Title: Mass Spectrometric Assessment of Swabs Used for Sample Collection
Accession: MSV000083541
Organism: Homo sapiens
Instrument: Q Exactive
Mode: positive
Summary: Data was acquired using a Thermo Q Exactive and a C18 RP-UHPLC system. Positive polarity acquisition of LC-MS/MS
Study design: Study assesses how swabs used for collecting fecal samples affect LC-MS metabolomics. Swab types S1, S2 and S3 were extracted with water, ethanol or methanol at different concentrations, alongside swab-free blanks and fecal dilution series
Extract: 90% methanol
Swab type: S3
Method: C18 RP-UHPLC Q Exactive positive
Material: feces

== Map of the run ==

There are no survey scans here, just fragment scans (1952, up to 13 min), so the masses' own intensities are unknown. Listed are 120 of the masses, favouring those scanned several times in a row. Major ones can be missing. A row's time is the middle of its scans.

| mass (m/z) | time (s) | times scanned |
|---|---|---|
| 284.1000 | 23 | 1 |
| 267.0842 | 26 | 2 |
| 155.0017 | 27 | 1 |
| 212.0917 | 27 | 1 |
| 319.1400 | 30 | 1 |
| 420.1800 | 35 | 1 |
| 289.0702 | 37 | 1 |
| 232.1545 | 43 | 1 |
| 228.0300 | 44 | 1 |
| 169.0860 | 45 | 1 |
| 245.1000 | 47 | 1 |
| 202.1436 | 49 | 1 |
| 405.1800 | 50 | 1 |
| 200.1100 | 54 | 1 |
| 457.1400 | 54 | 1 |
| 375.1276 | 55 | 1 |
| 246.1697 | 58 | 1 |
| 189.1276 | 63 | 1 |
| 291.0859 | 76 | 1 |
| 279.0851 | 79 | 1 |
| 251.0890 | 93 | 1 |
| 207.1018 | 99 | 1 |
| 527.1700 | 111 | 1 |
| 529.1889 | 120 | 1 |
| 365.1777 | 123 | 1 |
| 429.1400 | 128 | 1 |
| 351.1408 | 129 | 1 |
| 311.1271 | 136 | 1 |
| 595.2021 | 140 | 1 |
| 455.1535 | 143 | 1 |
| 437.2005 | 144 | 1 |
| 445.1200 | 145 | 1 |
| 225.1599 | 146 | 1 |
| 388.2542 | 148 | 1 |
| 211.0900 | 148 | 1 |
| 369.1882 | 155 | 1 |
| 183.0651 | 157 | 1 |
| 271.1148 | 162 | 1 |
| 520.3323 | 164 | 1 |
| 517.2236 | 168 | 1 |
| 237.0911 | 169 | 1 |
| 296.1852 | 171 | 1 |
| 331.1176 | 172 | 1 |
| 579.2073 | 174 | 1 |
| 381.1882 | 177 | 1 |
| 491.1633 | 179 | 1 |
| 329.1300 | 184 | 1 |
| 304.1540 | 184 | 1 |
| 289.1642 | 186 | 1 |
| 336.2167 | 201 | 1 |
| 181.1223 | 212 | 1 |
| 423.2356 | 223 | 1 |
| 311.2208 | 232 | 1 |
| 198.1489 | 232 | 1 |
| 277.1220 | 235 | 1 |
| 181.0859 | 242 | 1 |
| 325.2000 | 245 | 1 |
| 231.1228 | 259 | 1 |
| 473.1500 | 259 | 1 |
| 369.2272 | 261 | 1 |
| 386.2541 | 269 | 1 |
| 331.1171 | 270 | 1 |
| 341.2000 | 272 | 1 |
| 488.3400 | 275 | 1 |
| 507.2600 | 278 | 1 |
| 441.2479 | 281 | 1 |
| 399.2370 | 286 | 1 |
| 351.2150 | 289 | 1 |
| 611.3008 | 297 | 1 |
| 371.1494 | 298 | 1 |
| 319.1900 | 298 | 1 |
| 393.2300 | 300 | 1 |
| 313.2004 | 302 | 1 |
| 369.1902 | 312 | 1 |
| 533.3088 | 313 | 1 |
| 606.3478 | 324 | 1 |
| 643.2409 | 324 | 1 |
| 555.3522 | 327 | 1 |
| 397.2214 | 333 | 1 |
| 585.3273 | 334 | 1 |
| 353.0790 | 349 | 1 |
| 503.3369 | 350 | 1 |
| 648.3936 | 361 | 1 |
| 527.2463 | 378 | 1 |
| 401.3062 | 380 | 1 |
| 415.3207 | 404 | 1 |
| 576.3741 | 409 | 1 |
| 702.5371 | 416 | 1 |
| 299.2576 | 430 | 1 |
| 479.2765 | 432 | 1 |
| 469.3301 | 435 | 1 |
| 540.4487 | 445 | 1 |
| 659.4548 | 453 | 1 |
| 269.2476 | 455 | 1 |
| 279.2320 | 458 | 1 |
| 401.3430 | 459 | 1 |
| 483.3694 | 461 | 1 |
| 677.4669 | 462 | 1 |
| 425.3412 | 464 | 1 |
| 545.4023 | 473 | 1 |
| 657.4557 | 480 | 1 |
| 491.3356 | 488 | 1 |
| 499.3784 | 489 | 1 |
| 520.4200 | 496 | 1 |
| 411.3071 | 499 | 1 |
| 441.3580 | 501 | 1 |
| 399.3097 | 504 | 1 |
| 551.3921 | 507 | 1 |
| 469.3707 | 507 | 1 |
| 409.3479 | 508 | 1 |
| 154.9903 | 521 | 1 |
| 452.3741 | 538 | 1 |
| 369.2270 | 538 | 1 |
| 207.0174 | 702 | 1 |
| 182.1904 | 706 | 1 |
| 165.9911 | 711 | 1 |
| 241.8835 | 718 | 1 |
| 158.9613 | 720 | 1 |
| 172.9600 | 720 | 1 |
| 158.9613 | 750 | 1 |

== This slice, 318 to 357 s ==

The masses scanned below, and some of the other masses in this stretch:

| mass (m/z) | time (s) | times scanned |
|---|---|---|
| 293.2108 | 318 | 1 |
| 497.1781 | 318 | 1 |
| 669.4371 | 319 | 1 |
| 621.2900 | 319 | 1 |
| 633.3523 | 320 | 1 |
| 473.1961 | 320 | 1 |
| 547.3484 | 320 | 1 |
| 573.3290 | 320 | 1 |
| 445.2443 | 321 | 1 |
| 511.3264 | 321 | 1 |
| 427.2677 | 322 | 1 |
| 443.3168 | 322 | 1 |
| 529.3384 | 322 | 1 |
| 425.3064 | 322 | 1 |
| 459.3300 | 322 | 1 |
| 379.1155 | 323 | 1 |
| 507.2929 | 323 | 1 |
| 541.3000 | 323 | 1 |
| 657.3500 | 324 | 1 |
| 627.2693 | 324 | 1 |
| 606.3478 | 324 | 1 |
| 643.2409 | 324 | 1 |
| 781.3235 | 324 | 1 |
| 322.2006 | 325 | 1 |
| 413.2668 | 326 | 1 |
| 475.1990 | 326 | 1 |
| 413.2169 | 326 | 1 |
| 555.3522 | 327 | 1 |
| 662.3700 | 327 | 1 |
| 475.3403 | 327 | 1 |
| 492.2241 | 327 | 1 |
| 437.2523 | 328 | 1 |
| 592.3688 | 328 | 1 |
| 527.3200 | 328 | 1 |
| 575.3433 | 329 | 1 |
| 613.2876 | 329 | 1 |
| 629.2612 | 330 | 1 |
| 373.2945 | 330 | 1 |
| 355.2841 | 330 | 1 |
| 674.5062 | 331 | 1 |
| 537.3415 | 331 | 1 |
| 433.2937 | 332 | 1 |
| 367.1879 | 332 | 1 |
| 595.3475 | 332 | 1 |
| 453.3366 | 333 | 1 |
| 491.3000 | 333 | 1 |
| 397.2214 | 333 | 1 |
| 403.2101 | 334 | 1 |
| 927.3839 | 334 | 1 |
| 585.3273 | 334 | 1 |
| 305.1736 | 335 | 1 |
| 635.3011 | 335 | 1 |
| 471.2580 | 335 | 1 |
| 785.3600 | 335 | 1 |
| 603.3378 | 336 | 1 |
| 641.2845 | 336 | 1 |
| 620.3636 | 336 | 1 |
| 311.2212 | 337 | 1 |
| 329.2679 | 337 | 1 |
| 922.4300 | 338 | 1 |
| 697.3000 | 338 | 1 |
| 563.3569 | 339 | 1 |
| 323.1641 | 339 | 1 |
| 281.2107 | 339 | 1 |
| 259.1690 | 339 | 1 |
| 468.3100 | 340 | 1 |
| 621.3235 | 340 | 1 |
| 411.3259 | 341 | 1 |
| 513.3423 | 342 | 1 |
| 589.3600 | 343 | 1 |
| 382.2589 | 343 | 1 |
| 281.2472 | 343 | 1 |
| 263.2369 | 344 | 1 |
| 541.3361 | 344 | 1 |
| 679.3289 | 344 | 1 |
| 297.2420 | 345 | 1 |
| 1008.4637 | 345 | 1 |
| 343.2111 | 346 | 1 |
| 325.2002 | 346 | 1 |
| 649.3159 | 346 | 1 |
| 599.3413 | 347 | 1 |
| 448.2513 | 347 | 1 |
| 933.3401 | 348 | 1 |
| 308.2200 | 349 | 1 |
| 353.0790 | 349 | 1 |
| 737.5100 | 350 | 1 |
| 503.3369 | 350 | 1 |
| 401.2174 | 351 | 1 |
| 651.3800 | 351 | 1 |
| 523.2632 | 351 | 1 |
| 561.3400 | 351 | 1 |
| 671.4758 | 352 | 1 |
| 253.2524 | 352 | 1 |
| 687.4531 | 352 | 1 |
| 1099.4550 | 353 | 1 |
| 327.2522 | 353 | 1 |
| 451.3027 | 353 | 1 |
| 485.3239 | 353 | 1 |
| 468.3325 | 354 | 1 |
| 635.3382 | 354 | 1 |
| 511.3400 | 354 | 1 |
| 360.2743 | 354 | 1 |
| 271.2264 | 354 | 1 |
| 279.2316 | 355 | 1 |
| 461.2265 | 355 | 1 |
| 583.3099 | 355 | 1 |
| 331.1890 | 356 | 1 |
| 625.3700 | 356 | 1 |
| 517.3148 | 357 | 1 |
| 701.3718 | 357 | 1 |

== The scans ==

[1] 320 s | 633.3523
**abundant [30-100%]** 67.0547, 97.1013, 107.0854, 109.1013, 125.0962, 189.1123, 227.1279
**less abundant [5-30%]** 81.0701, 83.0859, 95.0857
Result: Small ions: 109.1013 C8H13+, 107.0854 C8H11+, 97.1013 C7H13+, 95.0857 C7H11+, 83.0859 C6H11+, 81.0701 C6H9+, 67.0547 C5H7+. Formula candidates: C37H49N2O7+ 0.10.

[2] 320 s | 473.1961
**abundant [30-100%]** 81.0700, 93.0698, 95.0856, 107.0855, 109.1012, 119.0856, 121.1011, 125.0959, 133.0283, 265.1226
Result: Formula candidates: C29H29O6+ 0.78. Assuming C29H29O6+: assigned product ions: 265.1226 C18H17O2+, 133.0283 C8H5O2+, 119.0856 C9H11+, 109.1012 C8H13+, 107.0855 C8H11+, 95.0856 C7H11+, 93.0698 C7H9+, 81.0700 C6H9+.

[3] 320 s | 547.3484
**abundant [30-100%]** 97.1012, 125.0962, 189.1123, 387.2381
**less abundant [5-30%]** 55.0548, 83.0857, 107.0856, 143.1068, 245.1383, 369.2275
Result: Ion C28H51O10+, likely [M+H]+ of C28H50O10; structure open. Confidence 0.84.
Peaks: 55.0548 = C4H7+; 83.0857 = C6H11+; 97.1012 = C7H13+; 107.0856 = C8H11+; 143.1068 = C8H15O2+; 189.1123 = C9H17O4+; 245.1383 = C12H21O5+; 369.2275 = C20H33O6+; 387.2381 = C20H35O7+

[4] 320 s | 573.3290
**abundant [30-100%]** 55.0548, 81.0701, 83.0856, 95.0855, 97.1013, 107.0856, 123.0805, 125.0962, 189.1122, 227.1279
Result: Small ions: 123.0805 C8H11O+, 107.0856 C8H11+, 97.1013 C7H13+, 95.0855 C7H11+, 83.0856 C6H11+, 81.0701 C6H9+, 55.0548 C4H7+. Formula candidates: C29H49O11+ 0.22.

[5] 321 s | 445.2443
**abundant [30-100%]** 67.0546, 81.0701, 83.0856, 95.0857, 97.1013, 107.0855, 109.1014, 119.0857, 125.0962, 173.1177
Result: Ion formula probably C22H37O9+. Confidence 0.81.
Peaks: 67.0546 = C5H7+; 81.0701 = C6H9+; 83.0856 = C6H11+; 95.0857 = C7H11+; 97.1013 = C7H13+; 107.0855 = C8H11+; 109.1014 = C8H13+; 119.0857 = C9H11+; 173.1177 = C9H17O3+

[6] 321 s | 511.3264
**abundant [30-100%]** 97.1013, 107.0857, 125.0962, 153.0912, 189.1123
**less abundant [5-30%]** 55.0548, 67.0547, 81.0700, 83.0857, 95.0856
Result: Comes out with scan 3, and together they fit one molecule, C28H50O10, as [M+H]+ there and [M+H-2H2O]+ here. So this ion is probably C28H47O8+.
Peaks: 55.0548 = C4H7+; 67.0547 = C5H7+; 81.0700 = C6H9+; 83.0857 = C6H11+; 95.0856 = C7H11+; 97.1013 = C7H13+; 107.0857 = C8H11+; 153.0912 = C9H13O2+; 189.1123 = C9H17O4+

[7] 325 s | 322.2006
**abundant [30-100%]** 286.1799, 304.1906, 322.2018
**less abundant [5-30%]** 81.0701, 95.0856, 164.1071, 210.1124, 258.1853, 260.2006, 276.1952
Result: Composition C18H28NO4+; not identified further. Confidence 1.00.
Peaks: 81.0701 = C6H9+; 95.0856 = C7H11+; 164.1071 = C10H14NO+; 210.1124 = C11H16NO3+; 258.1853 = C17H24NO+ (loss of CH2O2 + H2O); 260.2006 = C17H26NO+ (loss of CH2O3); 276.1952 = C17H26NO2+ (loss of CH2O2); 286.1799 = C18H24NO2+ (loss of 2 H2O); 304.1906 = C18H26NO3+ (loss of H2O); 322.2018 = precursor

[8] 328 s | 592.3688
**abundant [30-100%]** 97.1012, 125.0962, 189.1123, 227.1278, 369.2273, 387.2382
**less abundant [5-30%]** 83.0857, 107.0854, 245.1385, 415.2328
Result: Ion C29H54NO11+, likely [M+NH4]+ of C29H50O11; structure open. Confidence 0.99.
Peaks: 83.0857 = C6H11+; 97.1012 = C7H13+; 107.0854 = C8H11+; 189.1123 = C9H17O4+; 227.1278 = C12H19O4+; 245.1385 = C12H21O5+; 369.2273 = C20H33O6+; 387.2382 = C20H35O7+; 415.2328 = C21H35O8+

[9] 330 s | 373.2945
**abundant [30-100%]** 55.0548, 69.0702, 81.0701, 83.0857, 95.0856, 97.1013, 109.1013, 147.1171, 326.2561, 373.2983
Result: Tentatively the lipid MG 18:1;O (C21H40O5, [M+H]+). Confidence 0.54.
Peaks: 55.0548 = C4H7+; 69.0702 = C5H9+; 81.0701 = C6H9+; 83.0857 = C6H11+; 95.0856 = C7H11+; 97.1013 = C7H13+; 109.1013 = C8H13+; 147.1171 = C11H15+; 373.2983 = precursor

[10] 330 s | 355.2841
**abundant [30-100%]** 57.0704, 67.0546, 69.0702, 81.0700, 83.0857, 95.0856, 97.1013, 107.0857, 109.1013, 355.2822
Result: Comes out with scan 9, and together they fit one molecule, C21H40O5, as [M+H]+ there and [M+H-H2O]+ here. So this ion is probably C21H39O4+.
Peaks: 57.0704 = C4H9+; 67.0546 = C5H7+; 69.0702 = C5H9+; 81.0700 = C6H9+; 83.0857 = C6H11+; 95.0856 = C7H11+; 97.1013 = C7H13+; 107.0857 = C8H11+; 109.1013 = C8H13+; 355.2822 = precursor

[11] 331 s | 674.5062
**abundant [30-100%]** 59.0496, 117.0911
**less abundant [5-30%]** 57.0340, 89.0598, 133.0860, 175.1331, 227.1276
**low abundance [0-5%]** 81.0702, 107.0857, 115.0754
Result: C33H68O12, seen as [M+NH4]+; assigned to PPG (11), CC(O)COC(C)COC(C)COC(C)COC(C)COC(C)COC(C)COC(C)COC(C)COC(C)COC(C)CO. Confidence 0.91. Class: Organooxygen compounds.
Peaks: 57.0340 = C3H5O+; 59.0496 = C3H7O+; 81.0702 = C6H9+; 89.0598 = C4H9O2+ from *COC(C)CO; 107.0857 = C8H11+; 115.0754 = C6H11O2+; 117.0911 = C6H13O2+; 175.1331 = C9H19O3+; 227.1276 = C12H19O4+
Chance of each structure for C33H68O12 [M+NH4]+: PPG (11), CC(O)COC(C)COC(C)COC(C)COC(C)COC(C)COC(C)COC(C)COC(C)COC(C)COC(C)CO: 0.91; none of these: 0.09

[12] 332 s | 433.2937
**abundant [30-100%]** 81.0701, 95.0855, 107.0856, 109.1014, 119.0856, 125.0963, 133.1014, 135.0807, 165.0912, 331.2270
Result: Composition C26H41O5+; not identified further. Confidence 0.97.
Peaks: 81.0701 = C6H9+; 95.0855 = C7H11+; 107.0856 = C8H11+; 109.1014 = C8H13+; 119.0856 = C9H11+; 135.0807 = C9H11O+; 165.0912 = C10H13O2+; 331.2270 = C21H31O3+

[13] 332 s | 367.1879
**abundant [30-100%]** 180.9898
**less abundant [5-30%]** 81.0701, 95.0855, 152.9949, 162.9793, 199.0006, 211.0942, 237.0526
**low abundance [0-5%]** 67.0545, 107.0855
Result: Ion C16H32O7P+, likely [M+H]+ of C16H31O7P; structure open. Confidence 0.91.
Peaks: 67.0545 = C5H7+; 81.0701 = C6H9+; 95.0855 = C7H11+; 107.0855 = C8H11+; 152.9949 = C3H6O5P+; 162.9793 = C4H4O5P+; 180.9898 = C4H6O6P+; 199.0006 = C4H8O7P+; 237.0526 = C8H14O6P+

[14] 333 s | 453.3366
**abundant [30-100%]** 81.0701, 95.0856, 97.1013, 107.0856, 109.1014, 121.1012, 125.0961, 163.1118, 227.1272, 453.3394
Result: Composition C30H45O3+; not identified further. Confidence 0.97.
Peaks: 81.0701 = C6H9+; 95.0856 = C7H11+; 97.1013 = C7H13+; 107.0856 = C8H11+; 109.1014 = C8H13+; 163.1118 = C11H15O+; 453.3394 = precursor

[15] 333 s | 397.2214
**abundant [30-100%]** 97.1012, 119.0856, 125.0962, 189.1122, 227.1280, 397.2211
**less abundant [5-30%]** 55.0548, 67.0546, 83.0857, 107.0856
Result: Ion formula probably C21H33O7+. Another ion of the same compound would help confirm this. Confidence 0.56.
Peaks: 55.0548 = C4H7+; 67.0546 = C5H7+; 83.0857 = C6H11+; 97.1012 = C7H13+; 107.0856 = C8H11+; 119.0856 = C9H11+; 189.1122 = C9H17O4+; 227.1280 = C12H19O4+; 397.2211 = precursor

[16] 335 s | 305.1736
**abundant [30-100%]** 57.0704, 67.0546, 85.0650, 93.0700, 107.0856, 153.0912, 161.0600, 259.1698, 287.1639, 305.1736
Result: Ion formula probably C18H25O4+. Confidence 0.78.
Peaks: 57.0704 = C4H9+; 67.0546 = C5H7+; 85.0650 = C5H9O+; 93.0700 = C7H9+; 107.0856 = C8H11+; 153.0912 = C9H13O2+; 161.0600 = C10H9O2+; 259.1698 = C17H23O2+ (loss of CH2O2); 287.1639 = C18H23O3+ (loss of H2O); 305.1736 = precursor

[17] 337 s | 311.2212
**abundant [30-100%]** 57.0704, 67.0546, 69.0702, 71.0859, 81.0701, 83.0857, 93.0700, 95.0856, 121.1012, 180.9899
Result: Composition C18H31O4+; not identified further. Confidence 1.00.
Peaks: 57.0704 = C4H9+; 67.0546 = C5H7+; 69.0702 = C5H9+; 71.0859 = C5H11+; 81.0701 = C6H9+; 83.0857 = C6H11+; 93.0700 = C7H9+; 95.0856 = C7H11+

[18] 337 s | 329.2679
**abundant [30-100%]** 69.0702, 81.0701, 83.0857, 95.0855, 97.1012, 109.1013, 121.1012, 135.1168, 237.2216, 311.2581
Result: [M+H]+ of MG 16:1, C19H36O4. Confidence 0.98.
Peaks: 69.0702 = C5H9+; 81.0701 = C6H9+; 83.0857 = C6H11+; 95.0855 = C7H11+; 97.1012 = C7H13+; 109.1013 = C8H13+; 135.1168 = C10H15+; 237.2216 = C16H29O+ (loss of C3H8O3); 311.2581 = C19H35O3+ (loss of H2O)

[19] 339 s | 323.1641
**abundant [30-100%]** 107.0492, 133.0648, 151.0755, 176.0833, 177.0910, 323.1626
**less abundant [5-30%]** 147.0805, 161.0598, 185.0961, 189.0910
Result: Formula only (level 4): ion C21H23O3+; adduct uncertain.
Peaks: 107.0492 = C7H7O+; 133.0648 = C9H9O+; 147.0805 = C10H11O+; 151.0755 = C9H11O2+; 161.0598 = C10H9O2+; 176.0833 = C11H12O2+•; 177.0910 = C11H13O2+; 185.0961 = C13H13O+; 189.0910 = C12H13O2+; 323.1626 = precursor

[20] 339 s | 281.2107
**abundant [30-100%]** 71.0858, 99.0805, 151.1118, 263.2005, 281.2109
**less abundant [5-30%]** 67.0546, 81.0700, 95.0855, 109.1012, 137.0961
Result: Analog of FA 18:3;O; mass difference -14.0157, -CH2. Formula C17H28O3, [M+H]+. Reads as one CH2 fewer (demethylated form or lower homolog). The formula is firmer than the structure.
Peaks: 67.0546 = C5H7+; 71.0858 = C5H11+; 81.0700 = C6H9+; 95.0855 = C7H11+; 99.0805 = C6H11O+; 109.1012 = C8H13+; 137.0961 = C9H13O+; 151.1118 = C10H15O+; 263.2005 = C17H27O2+ (loss of H2O); 281.2109 = precursor

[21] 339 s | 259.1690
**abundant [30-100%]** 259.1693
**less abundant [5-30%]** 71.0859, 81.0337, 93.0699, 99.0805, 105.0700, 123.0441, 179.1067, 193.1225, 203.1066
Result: Composition C17H23O2+; not identified further. Confidence 0.98.
Peaks: 71.0859 = C5H11+; 81.0337 = C5H5O+; 93.0699 = C7H9+; 99.0805 = C6H11O+; 105.0700 = C8H9+; 123.0441 = C7H7O2+; 179.1067 = C11H15O2+ (loss of C6H8); 193.1225 = C12H17O2+ (loss of C5H6); 203.1066 = C13H15O2+ (loss of C4H8); 259.1693 = precursor

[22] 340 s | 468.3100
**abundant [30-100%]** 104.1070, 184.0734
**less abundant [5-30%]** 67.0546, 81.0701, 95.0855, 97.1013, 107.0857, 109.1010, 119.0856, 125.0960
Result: lysophosphatidylcholine; LPC 14:0; C22H46NO7P; [M+H]+.
Peaks: 67.0546 = C5H7+; 81.0701 = C6H9+; 95.0855 = C7H11+; 97.1013 = C7H13+; 104.1070 = C5H14NO+; 107.0857 = C8H11+; 109.1010 = C8H13+; 119.0856 = C9H11+; 184.0734 = C5H15NO4P+

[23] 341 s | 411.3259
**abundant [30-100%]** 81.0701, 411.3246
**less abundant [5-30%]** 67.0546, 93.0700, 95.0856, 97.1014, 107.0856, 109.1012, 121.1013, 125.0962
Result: Composition C28H43O2+; not identified further. Confidence 0.96.
Peaks: 67.0546 = C5H7+; 81.0701 = C6H9+; 93.0700 = C7H9+; 95.0856 = C7H11+; 97.1014 = C7H13+; 107.0856 = C8H11+; 109.1012 = C8H13+; 411.3246 = precursor

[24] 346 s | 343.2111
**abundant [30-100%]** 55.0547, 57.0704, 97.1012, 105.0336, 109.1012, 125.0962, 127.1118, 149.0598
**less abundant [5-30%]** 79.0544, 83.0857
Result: Formula only (level 4): ion C18H31O6+; adduct uncertain.
Peaks: 55.0547 = C4H7+; 57.0704 = C4H9+; 79.0544 = C6H7+; 83.0857 = C6H11+; 97.1012 = C7H13+; 105.0336 = C7H5O+; 109.1012 = C8H13+; 127.1118 = C8H15O+; 149.0598 = C9H9O2+

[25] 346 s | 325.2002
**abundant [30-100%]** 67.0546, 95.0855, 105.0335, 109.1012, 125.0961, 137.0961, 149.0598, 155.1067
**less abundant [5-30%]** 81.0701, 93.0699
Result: Ion formula probably C18H29O5+. Confidence 0.56.
Peaks: 67.0546 = C5H7+; 81.0701 = C6H9+; 93.0699 = C7H9+; 95.0855 = C7H11+; 105.0335 = C7H5O+; 109.1012 = C8H13+; 137.0961 = C9H13O+; 149.0598 = C9H9O2+; 155.1067 = C9H15O2+

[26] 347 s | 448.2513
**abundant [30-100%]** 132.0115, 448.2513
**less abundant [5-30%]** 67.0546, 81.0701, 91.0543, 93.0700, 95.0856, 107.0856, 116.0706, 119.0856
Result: Level 4: C25H37NO4S | [M+H]+.
Peaks: 67.0546 = C5H7+; 81.0701 = C6H9+; 91.0543 = C7H7+; 93.0700 = C7H9+; 95.0856 = C7H11+; 107.0856 = C8H11+; 116.0706 = C5H10NO2+; 119.0856 = C9H11+; 132.0115 = C4H6NO2S+; 448.2513 = precursor

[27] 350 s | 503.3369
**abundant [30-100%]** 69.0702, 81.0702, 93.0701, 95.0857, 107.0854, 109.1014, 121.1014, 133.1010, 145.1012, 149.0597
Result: Composition C30H47O6+; not identified further. Confidence 0.99.
Peaks: 69.0702 = C5H9+; 81.0702 = C6H9+; 93.0701 = C7H9+; 95.0857 = C7H11+; 107.0854 = C8H11+; 109.1014 = C8H13+; 145.1012 = C11H13+; 149.0597 = C9H9O2+

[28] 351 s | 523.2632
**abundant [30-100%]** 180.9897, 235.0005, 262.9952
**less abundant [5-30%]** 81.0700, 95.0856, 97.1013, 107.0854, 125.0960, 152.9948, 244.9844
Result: Ion formula probably C24H44O10P+. Confidence 0.57.
Peaks: 81.0700 = C6H9+; 95.0856 = C7H11+; 97.1013 = C7H13+; 107.0854 = C8H11+; 152.9948 = C3H6O5P+; 180.9897 = C4H6O6P+; 235.0005 = C7H8O7P+; 244.9844 = C8H6O7P+; 262.9952 = C8H8O8P+
Chance of each structure for C24H43O10P [M+H]+: CCCCOC(=O)CC(C(=O)OCCCC)P(=O)(O)C(CC(=O)OCCCC)C(=O)OCCCC (in silico): 0.22; none of these: 0.78

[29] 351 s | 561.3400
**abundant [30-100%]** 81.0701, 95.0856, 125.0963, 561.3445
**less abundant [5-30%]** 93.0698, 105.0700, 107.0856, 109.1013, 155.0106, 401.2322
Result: Small ions: 109.1013 C8H13+, 107.0856 C8H11+, 105.0700 C8H9+, 95.0856 C7H11+, 93.0698 C7H9+, 81.0701 C6H9+. Formula candidates: C30H50NaO8+ 0.18.

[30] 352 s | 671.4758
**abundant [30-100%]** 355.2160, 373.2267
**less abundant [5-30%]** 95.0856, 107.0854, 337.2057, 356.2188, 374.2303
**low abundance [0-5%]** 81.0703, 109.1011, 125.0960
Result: Small ions: 107.0854 C8H11+, 95.0856 C7H11+. Formula candidates: C36H68N2O7P+ 0.20.

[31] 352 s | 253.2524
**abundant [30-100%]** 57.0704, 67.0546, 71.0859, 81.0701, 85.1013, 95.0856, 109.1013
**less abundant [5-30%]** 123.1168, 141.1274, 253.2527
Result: Composition C17H33O+; not identified further. Confidence 1.00. Class: Fatty Acyls.
Peaks: 57.0704 = C4H9+; 67.0546 = C5H7+; 71.0859 = C5H11+; 81.0701 = C6H9+; 85.1013 = C6H13+; 95.0856 = C7H11+; 109.1013 = C8H13+; 123.1168 = C9H15+; 141.1274 = C9H17O+; 253.2527 = precursor

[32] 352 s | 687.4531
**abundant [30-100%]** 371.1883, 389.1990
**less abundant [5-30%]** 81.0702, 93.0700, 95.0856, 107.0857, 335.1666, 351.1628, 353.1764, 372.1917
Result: Small ions: 107.0857 C8H11+, 95.0856 C7H11+, 93.0700 C7H9+, 81.0702 C6H9+.

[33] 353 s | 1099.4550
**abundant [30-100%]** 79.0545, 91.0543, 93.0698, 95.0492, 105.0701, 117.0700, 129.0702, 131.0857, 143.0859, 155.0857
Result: Small ions: 155.0857 C12H11+, 143.0859 C11H11+, 131.0857 C10H11+, 129.0702 C10H9+, 117.0700 C9H9+, 105.0701 C8H9+, 95.0492 C6H7O+, 93.0698 C7H9+, 91.0543 C7H7+, 79.0545 C6H7+.

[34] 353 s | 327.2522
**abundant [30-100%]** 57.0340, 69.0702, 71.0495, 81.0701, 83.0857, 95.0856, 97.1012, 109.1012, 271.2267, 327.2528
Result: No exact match. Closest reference: MG 16:1 ([M+H-H2O]+ 311.2581), shifted by +15.9949 (+O). That gives C19H35O4+. Suggests an extra oxygen (hydroxylated or oxidized form). Treat the relationship as a lead only.
Peaks: 57.0340 = C3H5O+; 69.0702 = C5H9+; 71.0495 = C4H7O+; 81.0701 = C6H9+; 83.0857 = C6H11+; 95.0856 = C7H11+; 97.1012 = C7H13+; 109.1012 = C8H13+; 327.2528 = precursor

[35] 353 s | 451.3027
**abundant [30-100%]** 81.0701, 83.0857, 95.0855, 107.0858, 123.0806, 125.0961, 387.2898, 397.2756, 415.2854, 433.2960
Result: Small ions: 123.0806 C8H11O+, 107.0858 C8H11+, 95.0855 C7H11+, 83.0857 C6H11+, 81.0701 C6H9+.

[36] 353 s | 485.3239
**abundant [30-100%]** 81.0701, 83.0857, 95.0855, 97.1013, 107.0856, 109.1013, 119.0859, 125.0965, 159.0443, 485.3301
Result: Formula candidates: C30H45O5+ 0.60; C28H46NaO5+ 0.20; C25H45N2O7+ 0.08. Assuming C30H45O5+: assigned ions: 159.0443 C10H7O2+, 119.0859 C9H11+, 109.1013 C8H13+, 107.0856 C8H11+, 97.1013 C7H13+, 95.0855 C7H11+, 83.0857 C6H11+, 81.0701 C6H9+.

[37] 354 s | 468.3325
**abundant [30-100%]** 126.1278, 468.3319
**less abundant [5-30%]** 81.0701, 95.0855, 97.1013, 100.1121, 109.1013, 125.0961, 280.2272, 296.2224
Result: Ion formula probably C26H46NO6+. Confidence 0.81.
Peaks: 81.0701 = C6H9+; 95.0855 = C7H11+; 97.1013 = C7H13+; 100.1121 = C6H14N+; 109.1013 = C8H13+; 126.1278 = C8H16N+; 280.2272 = C17H30NO2+; 296.2224 = C17H30NO3+; 468.3319 = precursor

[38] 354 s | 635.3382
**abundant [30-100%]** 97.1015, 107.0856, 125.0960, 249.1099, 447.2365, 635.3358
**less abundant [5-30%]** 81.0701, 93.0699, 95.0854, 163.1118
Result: Small ions: 163.1118 C11H15O+, 107.0856 C8H11+, 97.1015 C7H13+, 95.0854 C7H11+, 93.0699 C7H9+, 81.0701 C6H9+. Formula candidates: C32H52NaO11+ 0.16.

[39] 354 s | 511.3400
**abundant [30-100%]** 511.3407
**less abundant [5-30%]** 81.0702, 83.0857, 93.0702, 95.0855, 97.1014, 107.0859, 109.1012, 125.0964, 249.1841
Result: Small ions: 109.1012 C8H13+, 107.0859 C8H11+, 97.1014 C7H13+, 95.0855 C7H11+, 93.0702 C7H9+, 83.0857 C6H11+, 81.0702 C6H9+. Formula candidates: C32H47O5+ 0.26. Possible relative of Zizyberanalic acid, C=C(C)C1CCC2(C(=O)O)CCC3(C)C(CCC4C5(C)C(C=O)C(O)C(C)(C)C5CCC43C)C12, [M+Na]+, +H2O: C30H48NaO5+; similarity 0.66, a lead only.

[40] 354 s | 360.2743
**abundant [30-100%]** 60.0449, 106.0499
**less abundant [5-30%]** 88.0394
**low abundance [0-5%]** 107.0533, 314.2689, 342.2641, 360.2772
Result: Ion C19H38NO5+, likely [M+H]+ of C19H37NO5; structure open. Confidence 0.98. Class: Carboxylic acids and derivatives.
Peaks: 60.0449 = C2H6NO+; 88.0394 = C3H6NO2+; 106.0499 = C3H8NO3+; 360.2772 = precursor
Chance of each structure for C19H37NO5 [M+H]+: O=C(CCCCCCCCCCCCCCCO)NC(CO)C(=O)O (in silico): 0.10; 3-hydroxyhexadecanoyl serine, CCCCCCCCCCCCCC(O)CC(=O)NC(CO)C(=O)O (in silico): 0.04; none of these: 0.86

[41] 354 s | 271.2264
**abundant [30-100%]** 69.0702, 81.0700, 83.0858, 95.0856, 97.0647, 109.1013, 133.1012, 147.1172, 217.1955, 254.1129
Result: Composition C16H31O3+; not identified further. Confidence 0.99.
Peaks: 69.0702 = C5H9+; 81.0700 = C6H9+; 83.0858 = C6H11+; 95.0856 = C7H11+; 97.0647 = C6H9O+; 109.1013 = C8H13+; 147.1172 = C11H15+; 217.1955 = C16H25+ (loss of 3 H2O)

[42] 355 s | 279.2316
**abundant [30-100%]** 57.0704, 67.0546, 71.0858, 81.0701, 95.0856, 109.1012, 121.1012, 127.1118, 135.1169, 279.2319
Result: Composition C18H31O2+; not identified further. Confidence 1.00.
Peaks: 57.0704 = C4H9+; 67.0546 = C5H7+; 71.0858 = C5H11+; 81.0701 = C6H9+; 95.0856 = C7H11+; 109.1012 = C8H13+; 127.1118 = C8H15O+; 135.1169 = C10H15+; 279.2319 = precursor

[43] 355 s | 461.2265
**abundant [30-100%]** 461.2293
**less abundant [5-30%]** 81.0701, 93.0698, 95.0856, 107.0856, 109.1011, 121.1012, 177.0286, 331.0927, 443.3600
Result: Small ions: 109.1011 C8H13+, 107.0856 C8H11+, 95.0856 C7H11+, 93.0698 C7H9+, 81.0701 C6H9+.

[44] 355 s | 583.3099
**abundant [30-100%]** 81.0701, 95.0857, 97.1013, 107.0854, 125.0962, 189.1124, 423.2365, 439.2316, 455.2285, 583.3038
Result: Small ions: 107.0854 C8H11+, 97.1013 C7H13+, 95.0857 C7H11+, 81.0701 C6H9+. Formula candidates: C30H47O11+ 0.40. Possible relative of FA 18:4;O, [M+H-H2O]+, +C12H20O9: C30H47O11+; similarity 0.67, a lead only.

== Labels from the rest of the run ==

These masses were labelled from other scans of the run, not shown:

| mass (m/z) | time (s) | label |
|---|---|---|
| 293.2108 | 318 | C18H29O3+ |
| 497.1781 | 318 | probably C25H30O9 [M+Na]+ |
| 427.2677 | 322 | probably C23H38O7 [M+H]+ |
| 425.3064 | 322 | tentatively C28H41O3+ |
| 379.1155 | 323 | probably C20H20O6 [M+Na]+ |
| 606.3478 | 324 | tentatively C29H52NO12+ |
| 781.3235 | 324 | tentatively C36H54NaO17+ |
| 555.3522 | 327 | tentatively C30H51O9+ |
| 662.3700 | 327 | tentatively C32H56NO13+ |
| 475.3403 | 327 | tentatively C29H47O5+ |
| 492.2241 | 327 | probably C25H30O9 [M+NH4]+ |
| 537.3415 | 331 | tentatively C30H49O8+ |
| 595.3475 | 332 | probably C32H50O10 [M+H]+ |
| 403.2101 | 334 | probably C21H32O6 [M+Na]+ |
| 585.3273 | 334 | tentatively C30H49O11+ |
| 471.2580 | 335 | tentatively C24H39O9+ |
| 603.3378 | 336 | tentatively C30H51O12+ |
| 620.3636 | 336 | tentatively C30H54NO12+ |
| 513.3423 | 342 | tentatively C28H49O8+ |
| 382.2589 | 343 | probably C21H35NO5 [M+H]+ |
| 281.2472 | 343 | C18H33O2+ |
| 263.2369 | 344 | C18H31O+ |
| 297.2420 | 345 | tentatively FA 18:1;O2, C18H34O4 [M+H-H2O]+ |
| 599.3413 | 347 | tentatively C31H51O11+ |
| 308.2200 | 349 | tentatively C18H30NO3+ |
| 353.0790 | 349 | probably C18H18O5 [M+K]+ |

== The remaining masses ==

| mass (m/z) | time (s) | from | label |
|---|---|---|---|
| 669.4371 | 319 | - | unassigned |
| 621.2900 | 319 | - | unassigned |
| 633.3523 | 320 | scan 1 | unassigned |
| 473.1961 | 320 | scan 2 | unassigned |
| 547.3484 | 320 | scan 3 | probably C28H50O10 [M+H]+ |
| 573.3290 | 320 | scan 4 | unassigned |
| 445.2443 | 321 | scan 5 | tentatively C22H37O9+ |
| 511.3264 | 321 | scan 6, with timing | probably [M+H-2H2O]+ of the molecule that gives 547.3484 (C28H50O10) |
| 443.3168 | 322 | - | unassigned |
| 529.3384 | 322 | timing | probably [M+H-H2O]+ of the molecule that gives 547.3484 (C28H50O10) |
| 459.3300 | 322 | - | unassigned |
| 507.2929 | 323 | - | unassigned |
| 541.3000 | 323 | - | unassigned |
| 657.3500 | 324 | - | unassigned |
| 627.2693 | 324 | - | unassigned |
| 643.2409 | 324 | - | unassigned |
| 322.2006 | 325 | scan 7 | C18H28NO4+ |
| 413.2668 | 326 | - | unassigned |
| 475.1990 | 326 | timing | probably [M+H]+ of the molecule that gives 492.2241 (C25H30O9) |
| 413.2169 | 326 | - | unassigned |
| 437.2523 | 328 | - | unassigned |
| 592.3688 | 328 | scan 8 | probably C29H50O11 [M+NH4]+ |
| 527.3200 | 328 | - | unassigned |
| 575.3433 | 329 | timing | probably [M+H]+ of the molecule that gives 592.3688 (C29H50O11) |
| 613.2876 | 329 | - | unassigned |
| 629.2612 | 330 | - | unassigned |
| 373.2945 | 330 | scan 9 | tentatively MG 18:1;O, C21H40O5 [M+H]+ |
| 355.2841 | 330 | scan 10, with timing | probably [M+H-H2O]+ of the molecule that gives 373.2945 (tentatively MG 18:1;O) |
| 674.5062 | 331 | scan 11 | PPG (11), C33H68O12 [M+NH4]+, usually a lab contaminant |
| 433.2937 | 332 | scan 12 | C26H41O5+ |
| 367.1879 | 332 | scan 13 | probably C16H31O7P [M+H]+ |
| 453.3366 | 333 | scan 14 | C30H45O3+ |
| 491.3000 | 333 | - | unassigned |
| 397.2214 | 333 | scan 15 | tentatively C21H33O7+ |
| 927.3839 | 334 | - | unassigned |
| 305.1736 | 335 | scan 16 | tentatively C18H25O4+ |
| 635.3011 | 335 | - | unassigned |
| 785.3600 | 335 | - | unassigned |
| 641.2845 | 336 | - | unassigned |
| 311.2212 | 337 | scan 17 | C18H31O4+ |
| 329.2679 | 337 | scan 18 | MG 16:1, C19H36O4 [M+H]+ |
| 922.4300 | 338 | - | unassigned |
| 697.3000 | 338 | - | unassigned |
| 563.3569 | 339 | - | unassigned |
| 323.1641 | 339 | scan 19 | C21H23O3+ |
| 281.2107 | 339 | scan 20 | probably C17H28O3 [M+H]+ |
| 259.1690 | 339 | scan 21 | C17H23O2+ |
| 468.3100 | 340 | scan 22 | LPC 14:0, C22H46NO7P [M+H]+ |
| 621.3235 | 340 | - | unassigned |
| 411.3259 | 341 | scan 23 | C28H43O2+ |
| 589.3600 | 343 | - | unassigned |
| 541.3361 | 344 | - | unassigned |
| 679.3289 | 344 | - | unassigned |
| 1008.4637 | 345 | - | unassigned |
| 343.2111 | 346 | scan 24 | C18H31O6+ |
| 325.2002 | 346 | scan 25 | tentatively C18H29O5+ |
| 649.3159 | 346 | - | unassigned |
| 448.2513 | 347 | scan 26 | probably C25H37NO4S [M+H]+ |
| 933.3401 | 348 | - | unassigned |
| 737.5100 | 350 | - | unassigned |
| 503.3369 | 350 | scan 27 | C30H47O6+ |
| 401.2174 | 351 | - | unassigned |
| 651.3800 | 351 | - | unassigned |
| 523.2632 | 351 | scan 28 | tentatively C24H44O10P+ |
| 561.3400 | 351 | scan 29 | unassigned |
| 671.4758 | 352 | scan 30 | unassigned |
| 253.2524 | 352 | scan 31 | C17H33O+ |
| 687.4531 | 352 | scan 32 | unassigned |
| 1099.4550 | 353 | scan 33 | unassigned |
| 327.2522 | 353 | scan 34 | C19H35O4+ |
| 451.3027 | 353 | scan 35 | unassigned |
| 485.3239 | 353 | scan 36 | unassigned |
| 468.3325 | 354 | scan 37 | tentatively C26H46NO6+ |
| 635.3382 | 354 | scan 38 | unassigned |
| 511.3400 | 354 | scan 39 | unassigned |
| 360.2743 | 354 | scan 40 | probably C19H37NO5 [M+H]+ |
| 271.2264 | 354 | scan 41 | C16H31O3+ |
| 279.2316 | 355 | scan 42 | C18H31O2+ |
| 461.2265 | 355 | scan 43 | unassigned |
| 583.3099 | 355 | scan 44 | unassigned |
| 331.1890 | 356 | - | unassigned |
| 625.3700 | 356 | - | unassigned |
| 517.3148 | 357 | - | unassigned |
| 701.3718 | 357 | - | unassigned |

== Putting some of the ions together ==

- At 320 s, 3 masses probably come from one molecule, C28H50O10: 547.3484 [M+H]+, 529.3384 [M+H-H2O]+ and 511.3264 [M+H-2H2O]+.
- At 327 s, 2 masses probably come from one molecule, C25H30O9: 492.2241 [M+NH4]+ and 475.1990 [M+H]+.
- At 328 s, 2 masses probably come from one molecule, C29H50O11: 592.3688 [M+NH4]+ and 575.3433 [M+H]+.
- At 330 s, 2 masses probably come from one molecule, tentatively MG 18:1;O (C21H40O5): 373.2945 [M+H]+ and 355.2841 [M+H-H2O]+.